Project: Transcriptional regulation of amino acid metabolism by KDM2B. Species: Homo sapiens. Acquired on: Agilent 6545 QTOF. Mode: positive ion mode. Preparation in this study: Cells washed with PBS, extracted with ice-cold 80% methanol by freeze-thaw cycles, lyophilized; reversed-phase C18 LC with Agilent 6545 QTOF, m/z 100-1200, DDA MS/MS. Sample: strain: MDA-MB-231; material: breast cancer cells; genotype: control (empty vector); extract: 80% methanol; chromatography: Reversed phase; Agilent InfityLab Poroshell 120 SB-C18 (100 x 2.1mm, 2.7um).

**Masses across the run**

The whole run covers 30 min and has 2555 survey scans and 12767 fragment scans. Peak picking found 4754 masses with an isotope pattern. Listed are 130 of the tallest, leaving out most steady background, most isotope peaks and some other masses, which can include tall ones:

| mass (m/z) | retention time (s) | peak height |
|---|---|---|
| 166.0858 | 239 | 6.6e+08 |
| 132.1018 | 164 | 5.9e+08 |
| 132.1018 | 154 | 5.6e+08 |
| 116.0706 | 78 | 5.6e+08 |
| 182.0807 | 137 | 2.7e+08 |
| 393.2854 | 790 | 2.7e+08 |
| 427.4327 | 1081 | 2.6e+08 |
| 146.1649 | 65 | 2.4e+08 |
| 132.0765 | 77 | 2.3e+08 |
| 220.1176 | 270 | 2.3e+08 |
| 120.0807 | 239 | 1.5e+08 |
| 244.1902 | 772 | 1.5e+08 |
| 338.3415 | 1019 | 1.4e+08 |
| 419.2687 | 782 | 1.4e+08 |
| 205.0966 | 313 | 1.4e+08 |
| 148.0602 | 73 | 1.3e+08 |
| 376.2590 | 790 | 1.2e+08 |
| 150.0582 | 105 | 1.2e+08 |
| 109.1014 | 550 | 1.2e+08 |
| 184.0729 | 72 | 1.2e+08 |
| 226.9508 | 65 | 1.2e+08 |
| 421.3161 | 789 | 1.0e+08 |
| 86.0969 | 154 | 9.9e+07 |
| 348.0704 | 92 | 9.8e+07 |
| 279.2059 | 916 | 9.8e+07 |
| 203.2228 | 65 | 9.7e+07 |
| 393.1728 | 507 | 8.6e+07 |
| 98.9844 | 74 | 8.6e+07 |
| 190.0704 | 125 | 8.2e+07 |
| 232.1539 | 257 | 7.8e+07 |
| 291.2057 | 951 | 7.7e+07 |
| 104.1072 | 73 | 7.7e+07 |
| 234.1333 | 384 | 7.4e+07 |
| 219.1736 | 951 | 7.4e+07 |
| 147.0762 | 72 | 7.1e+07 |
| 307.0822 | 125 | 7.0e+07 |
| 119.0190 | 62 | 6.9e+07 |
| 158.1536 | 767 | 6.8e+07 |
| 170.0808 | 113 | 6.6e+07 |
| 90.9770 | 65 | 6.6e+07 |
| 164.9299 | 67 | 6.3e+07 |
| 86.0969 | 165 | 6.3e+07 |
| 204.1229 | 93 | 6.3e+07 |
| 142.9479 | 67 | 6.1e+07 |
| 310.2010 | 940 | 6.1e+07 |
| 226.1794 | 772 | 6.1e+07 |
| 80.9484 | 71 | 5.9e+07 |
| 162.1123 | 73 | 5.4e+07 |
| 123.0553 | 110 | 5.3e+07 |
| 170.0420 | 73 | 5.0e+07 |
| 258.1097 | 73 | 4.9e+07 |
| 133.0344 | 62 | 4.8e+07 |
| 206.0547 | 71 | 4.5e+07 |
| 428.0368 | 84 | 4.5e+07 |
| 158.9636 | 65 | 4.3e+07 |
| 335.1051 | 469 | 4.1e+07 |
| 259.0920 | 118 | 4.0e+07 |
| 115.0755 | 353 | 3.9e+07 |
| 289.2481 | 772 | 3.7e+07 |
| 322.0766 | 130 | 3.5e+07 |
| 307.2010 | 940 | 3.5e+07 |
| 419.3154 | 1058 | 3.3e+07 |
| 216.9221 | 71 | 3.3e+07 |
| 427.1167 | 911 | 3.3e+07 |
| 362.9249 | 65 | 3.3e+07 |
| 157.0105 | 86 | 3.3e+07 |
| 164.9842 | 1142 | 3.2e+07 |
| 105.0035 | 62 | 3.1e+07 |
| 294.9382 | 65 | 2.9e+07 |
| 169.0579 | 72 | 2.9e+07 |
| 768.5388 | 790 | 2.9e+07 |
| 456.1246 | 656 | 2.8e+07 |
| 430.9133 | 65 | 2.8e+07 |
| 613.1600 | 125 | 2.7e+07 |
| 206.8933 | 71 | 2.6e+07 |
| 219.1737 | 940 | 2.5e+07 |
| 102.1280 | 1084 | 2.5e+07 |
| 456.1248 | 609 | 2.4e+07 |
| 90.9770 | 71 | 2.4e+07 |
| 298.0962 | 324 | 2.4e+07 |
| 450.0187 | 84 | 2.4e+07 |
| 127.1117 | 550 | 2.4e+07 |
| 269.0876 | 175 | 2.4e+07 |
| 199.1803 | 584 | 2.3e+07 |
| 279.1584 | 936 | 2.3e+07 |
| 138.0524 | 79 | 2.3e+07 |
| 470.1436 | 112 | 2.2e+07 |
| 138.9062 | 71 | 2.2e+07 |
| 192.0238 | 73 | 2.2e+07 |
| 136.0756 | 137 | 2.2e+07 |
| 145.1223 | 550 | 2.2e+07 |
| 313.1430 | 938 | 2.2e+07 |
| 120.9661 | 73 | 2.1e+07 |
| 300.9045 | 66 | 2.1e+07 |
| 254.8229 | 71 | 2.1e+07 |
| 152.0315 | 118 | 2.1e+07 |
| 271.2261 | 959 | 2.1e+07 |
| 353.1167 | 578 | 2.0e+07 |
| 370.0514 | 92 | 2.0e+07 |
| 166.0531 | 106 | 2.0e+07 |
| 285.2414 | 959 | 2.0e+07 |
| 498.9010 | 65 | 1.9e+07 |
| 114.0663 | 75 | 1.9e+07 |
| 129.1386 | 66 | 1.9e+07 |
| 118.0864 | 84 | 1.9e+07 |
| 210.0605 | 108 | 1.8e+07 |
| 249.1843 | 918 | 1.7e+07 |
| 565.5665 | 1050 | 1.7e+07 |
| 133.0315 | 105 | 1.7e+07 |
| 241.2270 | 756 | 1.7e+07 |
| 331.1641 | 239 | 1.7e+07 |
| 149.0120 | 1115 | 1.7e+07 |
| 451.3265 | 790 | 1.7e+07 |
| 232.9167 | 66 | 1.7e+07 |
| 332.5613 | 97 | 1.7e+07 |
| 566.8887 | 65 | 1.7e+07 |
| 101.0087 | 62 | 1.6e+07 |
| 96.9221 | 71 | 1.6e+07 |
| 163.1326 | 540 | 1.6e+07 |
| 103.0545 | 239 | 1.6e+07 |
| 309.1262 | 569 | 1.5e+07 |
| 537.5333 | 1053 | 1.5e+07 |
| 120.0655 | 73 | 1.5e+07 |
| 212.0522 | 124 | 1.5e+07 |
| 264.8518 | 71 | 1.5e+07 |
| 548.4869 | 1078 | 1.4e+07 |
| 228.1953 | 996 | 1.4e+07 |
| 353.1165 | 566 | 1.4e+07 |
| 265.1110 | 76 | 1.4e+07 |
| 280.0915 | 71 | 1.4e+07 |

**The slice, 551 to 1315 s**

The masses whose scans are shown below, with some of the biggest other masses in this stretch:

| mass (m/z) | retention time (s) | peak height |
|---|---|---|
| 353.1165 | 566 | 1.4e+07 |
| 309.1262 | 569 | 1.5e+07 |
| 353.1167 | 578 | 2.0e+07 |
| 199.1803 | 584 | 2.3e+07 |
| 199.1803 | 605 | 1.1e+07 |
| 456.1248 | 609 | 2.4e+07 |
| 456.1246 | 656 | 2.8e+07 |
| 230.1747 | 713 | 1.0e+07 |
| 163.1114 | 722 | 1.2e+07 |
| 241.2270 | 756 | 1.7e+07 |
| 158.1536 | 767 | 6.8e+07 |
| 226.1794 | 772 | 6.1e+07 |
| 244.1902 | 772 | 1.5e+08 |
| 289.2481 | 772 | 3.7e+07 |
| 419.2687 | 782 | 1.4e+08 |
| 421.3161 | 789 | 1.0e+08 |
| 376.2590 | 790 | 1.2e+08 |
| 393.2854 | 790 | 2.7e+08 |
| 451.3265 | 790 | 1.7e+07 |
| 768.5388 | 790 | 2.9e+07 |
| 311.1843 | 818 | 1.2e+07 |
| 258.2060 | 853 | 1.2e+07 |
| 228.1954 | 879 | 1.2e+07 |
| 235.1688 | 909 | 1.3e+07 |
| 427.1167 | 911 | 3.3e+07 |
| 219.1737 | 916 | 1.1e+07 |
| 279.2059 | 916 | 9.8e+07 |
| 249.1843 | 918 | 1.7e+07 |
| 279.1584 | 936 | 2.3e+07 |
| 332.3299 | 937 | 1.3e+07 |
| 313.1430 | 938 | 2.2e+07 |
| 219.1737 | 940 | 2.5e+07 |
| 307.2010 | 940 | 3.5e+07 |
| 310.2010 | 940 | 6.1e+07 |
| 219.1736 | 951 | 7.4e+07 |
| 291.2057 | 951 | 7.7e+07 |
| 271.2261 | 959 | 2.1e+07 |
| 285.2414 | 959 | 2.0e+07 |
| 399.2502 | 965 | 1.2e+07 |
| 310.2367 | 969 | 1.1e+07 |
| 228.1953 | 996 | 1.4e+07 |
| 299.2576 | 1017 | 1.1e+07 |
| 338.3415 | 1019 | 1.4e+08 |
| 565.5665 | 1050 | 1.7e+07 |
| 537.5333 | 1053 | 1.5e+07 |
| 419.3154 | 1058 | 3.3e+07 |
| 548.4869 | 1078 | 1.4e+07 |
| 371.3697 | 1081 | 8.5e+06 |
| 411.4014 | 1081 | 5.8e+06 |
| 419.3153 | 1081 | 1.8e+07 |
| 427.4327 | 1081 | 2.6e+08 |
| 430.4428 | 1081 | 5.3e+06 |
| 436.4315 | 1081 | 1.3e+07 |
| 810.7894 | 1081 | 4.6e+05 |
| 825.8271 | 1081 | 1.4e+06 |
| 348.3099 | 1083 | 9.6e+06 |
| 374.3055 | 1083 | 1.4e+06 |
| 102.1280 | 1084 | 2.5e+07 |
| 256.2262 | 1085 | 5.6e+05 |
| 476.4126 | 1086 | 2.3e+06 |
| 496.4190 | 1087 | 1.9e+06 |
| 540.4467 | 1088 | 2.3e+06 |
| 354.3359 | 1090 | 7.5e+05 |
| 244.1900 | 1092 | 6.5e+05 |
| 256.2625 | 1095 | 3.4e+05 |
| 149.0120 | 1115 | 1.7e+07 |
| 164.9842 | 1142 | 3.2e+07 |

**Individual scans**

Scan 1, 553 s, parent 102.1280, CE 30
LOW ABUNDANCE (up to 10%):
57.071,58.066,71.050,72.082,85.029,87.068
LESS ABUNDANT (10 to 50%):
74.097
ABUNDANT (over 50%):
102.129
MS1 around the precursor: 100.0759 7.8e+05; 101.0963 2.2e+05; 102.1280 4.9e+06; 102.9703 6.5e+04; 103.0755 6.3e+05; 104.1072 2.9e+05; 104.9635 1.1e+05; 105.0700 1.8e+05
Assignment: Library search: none. No confident formula. Precursor loses C2H4 to 74.097. Small ions: 74.097 C4H12N+.

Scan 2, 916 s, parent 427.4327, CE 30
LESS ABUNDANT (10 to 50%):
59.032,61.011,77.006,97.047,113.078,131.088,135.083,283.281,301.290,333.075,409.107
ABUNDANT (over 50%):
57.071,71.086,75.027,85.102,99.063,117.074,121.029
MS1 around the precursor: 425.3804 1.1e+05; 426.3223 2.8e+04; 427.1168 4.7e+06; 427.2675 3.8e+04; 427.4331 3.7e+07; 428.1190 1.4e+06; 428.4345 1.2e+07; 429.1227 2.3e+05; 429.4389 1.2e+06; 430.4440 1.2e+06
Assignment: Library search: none. No confident formula. Small ions: 85.102 C6H13+, 71.086 C5H11+.

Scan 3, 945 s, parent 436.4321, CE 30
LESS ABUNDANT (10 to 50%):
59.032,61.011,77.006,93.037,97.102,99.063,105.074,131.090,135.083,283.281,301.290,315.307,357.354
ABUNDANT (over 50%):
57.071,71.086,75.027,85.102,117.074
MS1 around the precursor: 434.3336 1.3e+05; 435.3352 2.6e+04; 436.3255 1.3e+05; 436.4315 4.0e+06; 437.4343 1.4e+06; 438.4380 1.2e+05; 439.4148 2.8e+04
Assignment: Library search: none. No confident formula. Small ions: 97.102 C7H13+, 85.102 C6H13+, 71.086 C5H11+.

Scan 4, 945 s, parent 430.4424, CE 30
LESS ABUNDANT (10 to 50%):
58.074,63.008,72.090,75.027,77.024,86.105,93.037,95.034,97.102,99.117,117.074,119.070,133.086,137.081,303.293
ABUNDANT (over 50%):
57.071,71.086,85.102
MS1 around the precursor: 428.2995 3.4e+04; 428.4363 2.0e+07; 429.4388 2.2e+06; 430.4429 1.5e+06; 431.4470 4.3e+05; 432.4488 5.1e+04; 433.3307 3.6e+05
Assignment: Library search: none. No confident formula. Small ions: 133.086 C6H13O3+, 119.070 C5H11O3+, 99.117 C7H15+, 97.102 C7H13+, 85.102 C6H13+, 77.024 C2H5O3+, 71.086 C5H11+.

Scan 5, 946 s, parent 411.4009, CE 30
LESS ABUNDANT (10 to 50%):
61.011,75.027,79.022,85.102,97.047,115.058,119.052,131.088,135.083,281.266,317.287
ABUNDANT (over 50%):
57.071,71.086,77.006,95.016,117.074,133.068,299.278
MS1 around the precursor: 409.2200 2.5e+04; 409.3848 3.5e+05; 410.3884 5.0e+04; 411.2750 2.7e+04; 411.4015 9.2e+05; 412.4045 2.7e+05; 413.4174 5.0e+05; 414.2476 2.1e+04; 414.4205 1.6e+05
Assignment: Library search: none. No confident formula. Small ions: 85.102 C6H13+.

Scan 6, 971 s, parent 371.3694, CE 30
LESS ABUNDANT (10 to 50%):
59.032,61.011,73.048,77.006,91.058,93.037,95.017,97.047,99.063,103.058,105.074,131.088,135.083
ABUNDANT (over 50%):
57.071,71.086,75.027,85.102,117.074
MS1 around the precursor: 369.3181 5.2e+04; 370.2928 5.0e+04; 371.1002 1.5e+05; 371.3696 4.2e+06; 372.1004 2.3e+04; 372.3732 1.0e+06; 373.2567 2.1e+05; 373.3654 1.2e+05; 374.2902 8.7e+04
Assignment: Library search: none. No confident formula. Small ions: 85.102 C6H13+, 71.086 C5H11+.

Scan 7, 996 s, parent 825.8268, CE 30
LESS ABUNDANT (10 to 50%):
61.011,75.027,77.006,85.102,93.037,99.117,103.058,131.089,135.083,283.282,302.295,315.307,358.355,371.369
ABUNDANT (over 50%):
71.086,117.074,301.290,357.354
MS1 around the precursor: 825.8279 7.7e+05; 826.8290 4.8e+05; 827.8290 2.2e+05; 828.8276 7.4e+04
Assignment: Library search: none. No confident formula. Small ions: 99.117 C7H15+, 85.102 C6H13+, 71.086 C5H11+.

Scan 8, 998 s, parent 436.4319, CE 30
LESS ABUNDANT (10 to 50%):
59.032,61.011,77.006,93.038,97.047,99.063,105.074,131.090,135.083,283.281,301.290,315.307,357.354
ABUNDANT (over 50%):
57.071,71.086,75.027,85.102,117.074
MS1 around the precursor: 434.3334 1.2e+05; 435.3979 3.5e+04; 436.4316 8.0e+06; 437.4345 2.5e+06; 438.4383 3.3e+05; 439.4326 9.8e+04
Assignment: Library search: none. No confident formula. Small ions: 85.102 C6H13+, 71.086 C5H11+.

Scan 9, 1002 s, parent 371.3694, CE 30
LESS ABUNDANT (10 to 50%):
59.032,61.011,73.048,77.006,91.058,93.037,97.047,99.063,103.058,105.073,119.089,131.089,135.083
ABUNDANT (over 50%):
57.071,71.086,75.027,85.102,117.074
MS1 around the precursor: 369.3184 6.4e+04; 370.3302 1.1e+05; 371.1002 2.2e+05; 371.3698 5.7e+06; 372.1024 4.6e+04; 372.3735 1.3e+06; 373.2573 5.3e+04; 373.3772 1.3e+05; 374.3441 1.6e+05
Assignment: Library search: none. No confident formula. Small ions: 85.102 C6H13+, 71.086 C5H11+.

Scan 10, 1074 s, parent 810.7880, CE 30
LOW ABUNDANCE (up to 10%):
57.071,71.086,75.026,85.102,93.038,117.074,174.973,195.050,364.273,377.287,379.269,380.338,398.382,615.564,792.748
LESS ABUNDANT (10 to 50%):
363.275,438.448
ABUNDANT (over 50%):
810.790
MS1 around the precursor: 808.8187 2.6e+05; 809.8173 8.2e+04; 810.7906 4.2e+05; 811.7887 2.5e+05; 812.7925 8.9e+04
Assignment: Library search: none. No confident formula. Small ions: 85.102 C6H13+, 71.086 C5H11+.

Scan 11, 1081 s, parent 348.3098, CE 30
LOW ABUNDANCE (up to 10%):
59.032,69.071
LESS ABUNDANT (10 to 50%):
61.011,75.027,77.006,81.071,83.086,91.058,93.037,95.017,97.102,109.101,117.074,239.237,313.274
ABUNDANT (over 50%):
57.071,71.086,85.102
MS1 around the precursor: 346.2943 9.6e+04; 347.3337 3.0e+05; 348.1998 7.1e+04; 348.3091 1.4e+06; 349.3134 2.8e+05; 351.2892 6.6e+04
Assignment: Ion C19H42NO4+, likely [M+NH4]+ of C19H38O4; structure open. Estimated probability 0.98.
Annotated peaks:
m/z 57.071 C4H9+
m/z 69.071 C5H9+
m/z 71.086 C5H11+
m/z 81.071 C6H9+
m/z 83.086 C6H11+
m/z 85.102 C6H13+
m/z 97.102 C7H13+
m/z 109.101 C8H13+
m/z 239.237 C16H31O+

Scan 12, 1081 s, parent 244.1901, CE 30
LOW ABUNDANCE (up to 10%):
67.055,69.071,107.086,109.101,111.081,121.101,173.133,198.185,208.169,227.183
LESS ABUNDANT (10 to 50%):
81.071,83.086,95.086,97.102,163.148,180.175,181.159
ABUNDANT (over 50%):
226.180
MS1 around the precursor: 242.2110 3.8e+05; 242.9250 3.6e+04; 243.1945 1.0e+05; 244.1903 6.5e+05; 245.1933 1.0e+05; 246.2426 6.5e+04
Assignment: Ion C13H26NO3+, likely [M+H]+ of C13H25NO3; structure open. Estimated probability 0.97.
Structure candidates for C13H25NO3 [M+H]+, most likely first:
13-amino-13-oxotridecanoic acid, NC(=O)CCCCCCCCCCCC(=O)O (in silico), p=21%
not listed, p=79%
Annotated peaks:
m/z 67.055 C5H7+ loss of C8H19NO3
m/z 69.071 C5H9+ loss of C8H17NO3
m/z 81.071 C6H9+ loss of C7H17NO3
m/z 83.086 C6H11+ loss of C7H15NO3
m/z 95.086 C7H11+ loss of C6H15NO3
m/z 97.102 C7H13+ loss of C6H13NO3
m/z 107.086 C8H11+
m/z 109.101 C8H13+ loss of C5H13NO3
m/z 111.081 C7H11O+ loss of C6H15NO2
m/z 121.101 C9H13+
m/z 163.148 C12H19+
m/z 173.133 C13H17+
m/z 180.175 C12H22N+ loss of CH2O2 + H2O
m/z 181.159 C12H21O+ loss of CH5NO2
m/z 198.185 C12H24NO+ loss of CH2O2

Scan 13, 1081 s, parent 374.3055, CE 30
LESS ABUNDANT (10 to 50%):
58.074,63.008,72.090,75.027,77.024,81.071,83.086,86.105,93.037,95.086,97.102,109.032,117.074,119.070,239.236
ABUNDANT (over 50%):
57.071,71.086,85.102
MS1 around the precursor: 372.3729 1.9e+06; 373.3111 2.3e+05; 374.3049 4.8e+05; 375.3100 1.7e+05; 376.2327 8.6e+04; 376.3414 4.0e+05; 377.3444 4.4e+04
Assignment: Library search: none. No confident formula. Small ions: 119.070 C5H11O3+, 97.102 C7H13+, 95.086 C7H11+, 85.102 C6H13+, 83.086 C6H11+, 81.071 C6H9+, 77.024 C2H5O3+, 71.086 C5H11+.

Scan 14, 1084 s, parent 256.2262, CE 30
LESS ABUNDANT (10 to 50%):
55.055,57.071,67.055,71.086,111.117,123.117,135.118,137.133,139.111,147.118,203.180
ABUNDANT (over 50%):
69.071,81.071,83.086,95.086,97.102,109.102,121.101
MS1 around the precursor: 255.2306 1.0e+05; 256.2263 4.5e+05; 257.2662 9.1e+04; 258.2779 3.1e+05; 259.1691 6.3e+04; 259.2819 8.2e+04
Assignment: Ion C15H30NO2+, likely [M+NH4]+ of C15H26O2; structure open. Estimated probability 0.87.
Annotated peaks:
m/z 55.055 C4H7+
m/z 57.071 C4H9+ loss of C11H21NO2
m/z 67.055 C5H7+ loss of C10H23NO2
m/z 69.071 C5H9+ loss of C10H21NO2
m/z 71.086 C5H11+ loss of C10H19NO2
m/z 81.071 C6H9+ loss of C9H21NO2
m/z 83.086 C6H11+ loss of C9H19NO2
m/z 95.086 C7H11+ loss of C8H19NO2
m/z 97.102 C7H13+ loss of C8H17NO2
m/z 109.102 C8H13+ loss of C7H17NO2
m/z 111.117 C8H15+ loss of C7H15NO2
m/z 121.101 C9H13+
m/z 123.117 C9H15+ loss of C6H15NO2
m/z 135.118 C10H15+
m/z 137.133 C10H17+ loss of C5H13NO2
m/z 139.111 C9H15O+ loss of C6H15NO
m/z 203.180 C15H23+ loss of 2 H2O + NH3

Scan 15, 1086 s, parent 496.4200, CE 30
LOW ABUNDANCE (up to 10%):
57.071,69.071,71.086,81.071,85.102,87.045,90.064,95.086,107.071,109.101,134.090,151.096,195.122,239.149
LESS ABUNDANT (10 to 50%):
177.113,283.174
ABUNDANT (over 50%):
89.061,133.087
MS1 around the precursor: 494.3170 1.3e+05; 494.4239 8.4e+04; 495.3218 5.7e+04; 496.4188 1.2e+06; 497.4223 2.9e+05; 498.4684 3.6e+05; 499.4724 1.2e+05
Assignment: Ion C26H58NO7+, likely [M+NH4]+ of C26H54O7; structure open. Estimated probability 0.90. Class: Organooxygen compounds.
Annotated peaks:
m/z 57.071 C4H9+

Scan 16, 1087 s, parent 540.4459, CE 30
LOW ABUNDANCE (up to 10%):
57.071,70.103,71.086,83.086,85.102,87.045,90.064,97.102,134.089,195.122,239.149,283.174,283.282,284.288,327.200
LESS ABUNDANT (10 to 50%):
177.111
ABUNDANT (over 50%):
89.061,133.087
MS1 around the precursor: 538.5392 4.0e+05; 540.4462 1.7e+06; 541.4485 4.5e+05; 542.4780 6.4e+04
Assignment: Ion C28H62NO8+, likely [M+NH4]+ of C28H58O8; structure open. Estimated probability 0.91. Class: Organooxygen compounds.
Structure candidates for C28H58O8 [M+NH4]+, most likely first:
CCCCCCCCCCCCCCOCCOCCOCCOCCOCCOCCOCCO, p=38%
CCCCCCCCCCCCC(C)OCCOCCOCCOCCOCCOCCOCCO (in silico), p=8%
not listed, p=54%

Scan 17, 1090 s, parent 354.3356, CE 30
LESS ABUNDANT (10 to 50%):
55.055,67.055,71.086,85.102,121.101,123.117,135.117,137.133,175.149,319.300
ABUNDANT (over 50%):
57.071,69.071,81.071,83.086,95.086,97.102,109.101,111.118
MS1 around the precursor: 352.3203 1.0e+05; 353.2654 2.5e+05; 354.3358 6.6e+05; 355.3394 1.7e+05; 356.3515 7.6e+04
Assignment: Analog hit: FA 22:1 amide | [M+H]+ | delta +15.9949 | +O. (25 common, 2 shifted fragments) Ion C22H44NO2+, neutral C22H43NO2. The formula is firmer than the structure.
Annotated peaks:
m/z 55.055 C4H7+
m/z 57.071 C4H9+
m/z 67.055 C5H7+
m/z 69.071 C5H9+
m/z 71.086 C5H11+
m/z 81.071 C6H9+
m/z 83.086 C6H11+
m/z 85.102 C6H13+
m/z 95.086 C7H11+
m/z 97.102 C7H13+
m/z 109.101 C8H13+
m/z 111.118 C8H15+
m/z 121.101 C9H13+
m/z 123.117 C9H15+
m/z 135.117 C10H15+
m/z 137.133 C10H17+
m/z 319.300 C22H39O+ loss of H2O + NH3

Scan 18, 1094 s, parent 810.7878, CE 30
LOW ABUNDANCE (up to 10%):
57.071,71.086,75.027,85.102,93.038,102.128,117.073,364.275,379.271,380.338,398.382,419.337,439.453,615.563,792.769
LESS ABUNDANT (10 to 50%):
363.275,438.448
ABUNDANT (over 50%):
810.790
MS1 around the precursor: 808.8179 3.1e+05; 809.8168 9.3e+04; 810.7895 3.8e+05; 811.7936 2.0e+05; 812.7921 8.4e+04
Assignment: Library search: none. No confident formula. Small ions: 102.128 C6H16N+, 85.102 C6H13+, 71.086 C5H11+.

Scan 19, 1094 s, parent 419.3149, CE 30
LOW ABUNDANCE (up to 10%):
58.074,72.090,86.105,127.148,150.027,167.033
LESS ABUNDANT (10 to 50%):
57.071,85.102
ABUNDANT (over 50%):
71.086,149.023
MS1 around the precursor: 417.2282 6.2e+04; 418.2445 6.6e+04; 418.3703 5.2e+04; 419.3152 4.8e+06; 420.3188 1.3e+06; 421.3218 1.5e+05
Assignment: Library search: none. No confident formula. Small ions: 85.102 C6H13+, 71.086 C5H11+.

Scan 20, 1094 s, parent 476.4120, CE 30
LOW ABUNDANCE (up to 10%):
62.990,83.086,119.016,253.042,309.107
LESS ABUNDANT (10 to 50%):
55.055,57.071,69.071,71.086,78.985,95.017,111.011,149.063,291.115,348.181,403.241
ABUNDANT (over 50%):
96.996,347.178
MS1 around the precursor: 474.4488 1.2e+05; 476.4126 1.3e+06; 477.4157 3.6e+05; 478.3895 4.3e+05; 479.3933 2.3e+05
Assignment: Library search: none. No confident formula. Small ions: 71.086 C5H11+.

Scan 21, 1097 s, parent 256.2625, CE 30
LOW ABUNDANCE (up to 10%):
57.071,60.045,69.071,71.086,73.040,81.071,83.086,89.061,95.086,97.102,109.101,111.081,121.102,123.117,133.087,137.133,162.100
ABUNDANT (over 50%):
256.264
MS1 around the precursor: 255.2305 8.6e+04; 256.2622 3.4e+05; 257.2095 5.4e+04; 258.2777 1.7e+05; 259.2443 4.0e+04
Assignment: The ion is C16H34NO+. Possibly formed in the source. Estimated probability 0.99.
Annotated peaks:
m/z 57.071 C4H9+ loss of C12H25NO
m/z 60.045 C2H6NO+ loss of C14H28
m/z 69.071 C5H9+ loss of C11H25NO
m/z 71.086 C5H11+ loss of C11H23NO
m/z 81.071 C6H9+
m/z 83.086 C6H11+ loss of C10H23NO
m/z 95.086 C7H11+
m/z 97.102 C7H13+ loss of C9H21NO
m/z 109.101 C8H13+
m/z 111.081 C7H11O+
m/z 121.102 C9H13+
m/z 123.117 C9H15+
m/z 137.133 C10H17+
m/z 256.264 C16H34NO+ (precursor)

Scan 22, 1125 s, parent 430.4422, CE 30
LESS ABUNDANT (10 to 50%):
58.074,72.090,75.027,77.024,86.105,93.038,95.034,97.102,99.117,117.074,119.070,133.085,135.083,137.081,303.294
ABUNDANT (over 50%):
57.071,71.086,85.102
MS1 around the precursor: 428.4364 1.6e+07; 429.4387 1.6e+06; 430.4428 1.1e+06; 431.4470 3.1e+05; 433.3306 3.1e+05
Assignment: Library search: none. No confident formula. Small ions: 119.070 C5H11O3+, 99.117 C7H15+, 97.102 C7H13+, 85.102 C6H13+, 77.024 C2H5O3+, 71.086 C5H11+.

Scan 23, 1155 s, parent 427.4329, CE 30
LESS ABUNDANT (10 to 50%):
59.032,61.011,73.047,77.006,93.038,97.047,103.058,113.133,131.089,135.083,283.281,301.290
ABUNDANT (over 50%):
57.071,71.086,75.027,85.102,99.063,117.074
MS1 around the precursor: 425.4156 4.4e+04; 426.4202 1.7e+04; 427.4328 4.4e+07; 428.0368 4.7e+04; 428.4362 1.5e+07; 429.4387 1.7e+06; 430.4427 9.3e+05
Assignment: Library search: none. No confident formula. Small ions: 113.133 C8H17+, 85.102 C6H13+, 71.086 C5H11+.

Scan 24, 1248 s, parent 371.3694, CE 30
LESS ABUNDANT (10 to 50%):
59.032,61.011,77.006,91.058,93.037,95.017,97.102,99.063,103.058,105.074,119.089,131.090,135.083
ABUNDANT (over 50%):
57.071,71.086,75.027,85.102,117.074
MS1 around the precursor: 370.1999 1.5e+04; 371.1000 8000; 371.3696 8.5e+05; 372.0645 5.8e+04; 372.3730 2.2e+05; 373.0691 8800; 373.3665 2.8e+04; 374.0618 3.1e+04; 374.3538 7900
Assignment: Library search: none. No confident formula. Small ions: 97.102 C7H13+, 85.102 C6H13+, 71.086 C5H11+.

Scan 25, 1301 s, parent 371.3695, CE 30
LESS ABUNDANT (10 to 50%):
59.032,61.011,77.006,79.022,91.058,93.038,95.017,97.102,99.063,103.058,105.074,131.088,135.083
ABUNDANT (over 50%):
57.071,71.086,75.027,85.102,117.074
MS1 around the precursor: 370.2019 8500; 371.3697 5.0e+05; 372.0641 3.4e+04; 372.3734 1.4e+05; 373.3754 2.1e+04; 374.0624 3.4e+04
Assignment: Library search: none. No confident formula. Small ions: 97.102 C7H13+, 85.102 C6H13+.

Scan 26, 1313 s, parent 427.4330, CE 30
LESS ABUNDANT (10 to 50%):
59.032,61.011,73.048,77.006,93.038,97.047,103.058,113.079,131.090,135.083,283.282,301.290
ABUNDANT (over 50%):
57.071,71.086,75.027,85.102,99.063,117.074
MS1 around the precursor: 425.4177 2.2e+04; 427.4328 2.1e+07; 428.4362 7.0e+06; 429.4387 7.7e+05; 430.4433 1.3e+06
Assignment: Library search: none. No confident formula. Small ions: 85.102 C6H13+, 71.086 C5H11+.

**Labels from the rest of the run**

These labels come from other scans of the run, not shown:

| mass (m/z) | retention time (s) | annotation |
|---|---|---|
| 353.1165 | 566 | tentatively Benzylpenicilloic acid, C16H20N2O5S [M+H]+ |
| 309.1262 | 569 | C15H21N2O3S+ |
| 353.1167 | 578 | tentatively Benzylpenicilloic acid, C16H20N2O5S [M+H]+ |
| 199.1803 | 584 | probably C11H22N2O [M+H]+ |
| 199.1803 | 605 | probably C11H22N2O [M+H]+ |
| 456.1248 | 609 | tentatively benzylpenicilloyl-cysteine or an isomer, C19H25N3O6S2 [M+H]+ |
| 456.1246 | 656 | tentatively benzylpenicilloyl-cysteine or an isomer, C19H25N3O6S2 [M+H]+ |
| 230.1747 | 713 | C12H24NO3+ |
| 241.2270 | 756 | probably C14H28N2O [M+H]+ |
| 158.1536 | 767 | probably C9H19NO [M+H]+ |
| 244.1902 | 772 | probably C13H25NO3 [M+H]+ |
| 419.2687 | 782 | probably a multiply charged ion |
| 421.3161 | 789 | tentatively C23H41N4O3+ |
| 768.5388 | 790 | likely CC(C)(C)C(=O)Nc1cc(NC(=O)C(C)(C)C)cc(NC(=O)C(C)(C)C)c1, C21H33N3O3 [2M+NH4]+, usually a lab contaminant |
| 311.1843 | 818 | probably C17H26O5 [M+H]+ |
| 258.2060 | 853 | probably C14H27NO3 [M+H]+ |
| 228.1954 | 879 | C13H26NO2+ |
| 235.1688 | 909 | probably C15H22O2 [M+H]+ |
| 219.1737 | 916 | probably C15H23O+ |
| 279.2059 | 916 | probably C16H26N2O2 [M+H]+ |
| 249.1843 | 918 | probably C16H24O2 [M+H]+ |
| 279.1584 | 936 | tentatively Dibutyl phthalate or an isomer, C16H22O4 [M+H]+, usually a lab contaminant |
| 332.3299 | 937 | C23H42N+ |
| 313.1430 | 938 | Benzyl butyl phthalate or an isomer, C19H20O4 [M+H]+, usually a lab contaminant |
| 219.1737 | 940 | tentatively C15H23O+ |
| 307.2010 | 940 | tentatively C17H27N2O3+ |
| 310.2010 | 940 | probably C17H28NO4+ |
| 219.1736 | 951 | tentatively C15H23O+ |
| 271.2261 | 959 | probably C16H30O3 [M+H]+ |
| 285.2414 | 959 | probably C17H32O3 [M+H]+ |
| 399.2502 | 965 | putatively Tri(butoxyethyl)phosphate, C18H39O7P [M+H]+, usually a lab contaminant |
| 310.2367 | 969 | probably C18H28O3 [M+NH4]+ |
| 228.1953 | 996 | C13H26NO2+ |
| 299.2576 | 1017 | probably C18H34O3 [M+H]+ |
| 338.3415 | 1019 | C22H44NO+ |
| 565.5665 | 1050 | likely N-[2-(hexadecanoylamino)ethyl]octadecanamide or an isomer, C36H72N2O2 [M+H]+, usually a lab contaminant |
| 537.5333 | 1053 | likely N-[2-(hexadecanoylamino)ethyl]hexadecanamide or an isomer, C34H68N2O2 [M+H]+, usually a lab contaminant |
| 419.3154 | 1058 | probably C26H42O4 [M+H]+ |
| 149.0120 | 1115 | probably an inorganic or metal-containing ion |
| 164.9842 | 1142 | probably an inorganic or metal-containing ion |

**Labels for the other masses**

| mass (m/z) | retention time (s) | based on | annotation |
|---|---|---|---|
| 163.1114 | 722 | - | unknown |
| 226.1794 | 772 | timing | probably [M+H-H2O]+ of the molecule that gives 244.1902 (C13H25NO3) |
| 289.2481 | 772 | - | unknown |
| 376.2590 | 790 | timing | probably [M+H]+ of the molecule that gives 768.5388 (C21H33N3O3), usually a lab contaminant |
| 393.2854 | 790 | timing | probably [M+NH4]+ of the molecule that gives 768.5388 (C21H33N3O3), usually a lab contaminant |
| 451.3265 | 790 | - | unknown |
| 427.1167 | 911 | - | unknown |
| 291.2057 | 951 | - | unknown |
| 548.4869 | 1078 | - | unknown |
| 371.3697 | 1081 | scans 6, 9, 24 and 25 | unknown |
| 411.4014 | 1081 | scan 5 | unknown |
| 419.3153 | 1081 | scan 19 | unknown |
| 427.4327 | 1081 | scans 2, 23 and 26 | unknown |
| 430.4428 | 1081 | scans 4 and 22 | unknown |
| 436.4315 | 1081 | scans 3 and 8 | unknown |
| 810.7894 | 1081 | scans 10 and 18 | unknown |
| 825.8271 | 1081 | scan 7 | unknown |
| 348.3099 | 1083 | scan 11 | probably C19H38O4 [M+NH4]+ |
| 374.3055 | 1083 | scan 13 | unknown |
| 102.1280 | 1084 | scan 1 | unknown |
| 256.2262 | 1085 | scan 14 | probably C15H26O2 [M+NH4]+ |
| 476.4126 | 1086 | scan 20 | unknown |
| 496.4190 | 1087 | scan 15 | probably C26H54O7 [M+NH4]+, in a PEG-type series, so probably a contaminant |
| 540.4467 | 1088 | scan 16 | probably C28H58O8 [M+NH4]+, in a PEG-type series, so probably a contaminant |
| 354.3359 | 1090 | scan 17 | probably C22H43NO2 [M+H]+ |
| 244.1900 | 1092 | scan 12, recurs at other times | probably C13H25NO3 [M+H]+ (perhaps background, or a peak's tail) |
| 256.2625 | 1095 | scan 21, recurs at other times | C16H34NO+ (perhaps background, or a peak's tail) |

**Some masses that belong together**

- At 772 s, 2 masses probably come from one molecule, C13H25NO3: 244.1902 [M+H]+ and 226.1794 [M+H-H2O]+.
- At 790 s, 3 masses probably come from one molecule, likely CC(C)(C)C(=O)Nc1cc(NC(=O)C(C)(C)C)cc(NC(=O)C(C)(C)C)c1 (C21H33N3O3), usually a lab contaminant: 768.5388 [2M+NH4]+, 376.2590 [M+H]+ and 393.2854 [M+NH4]+.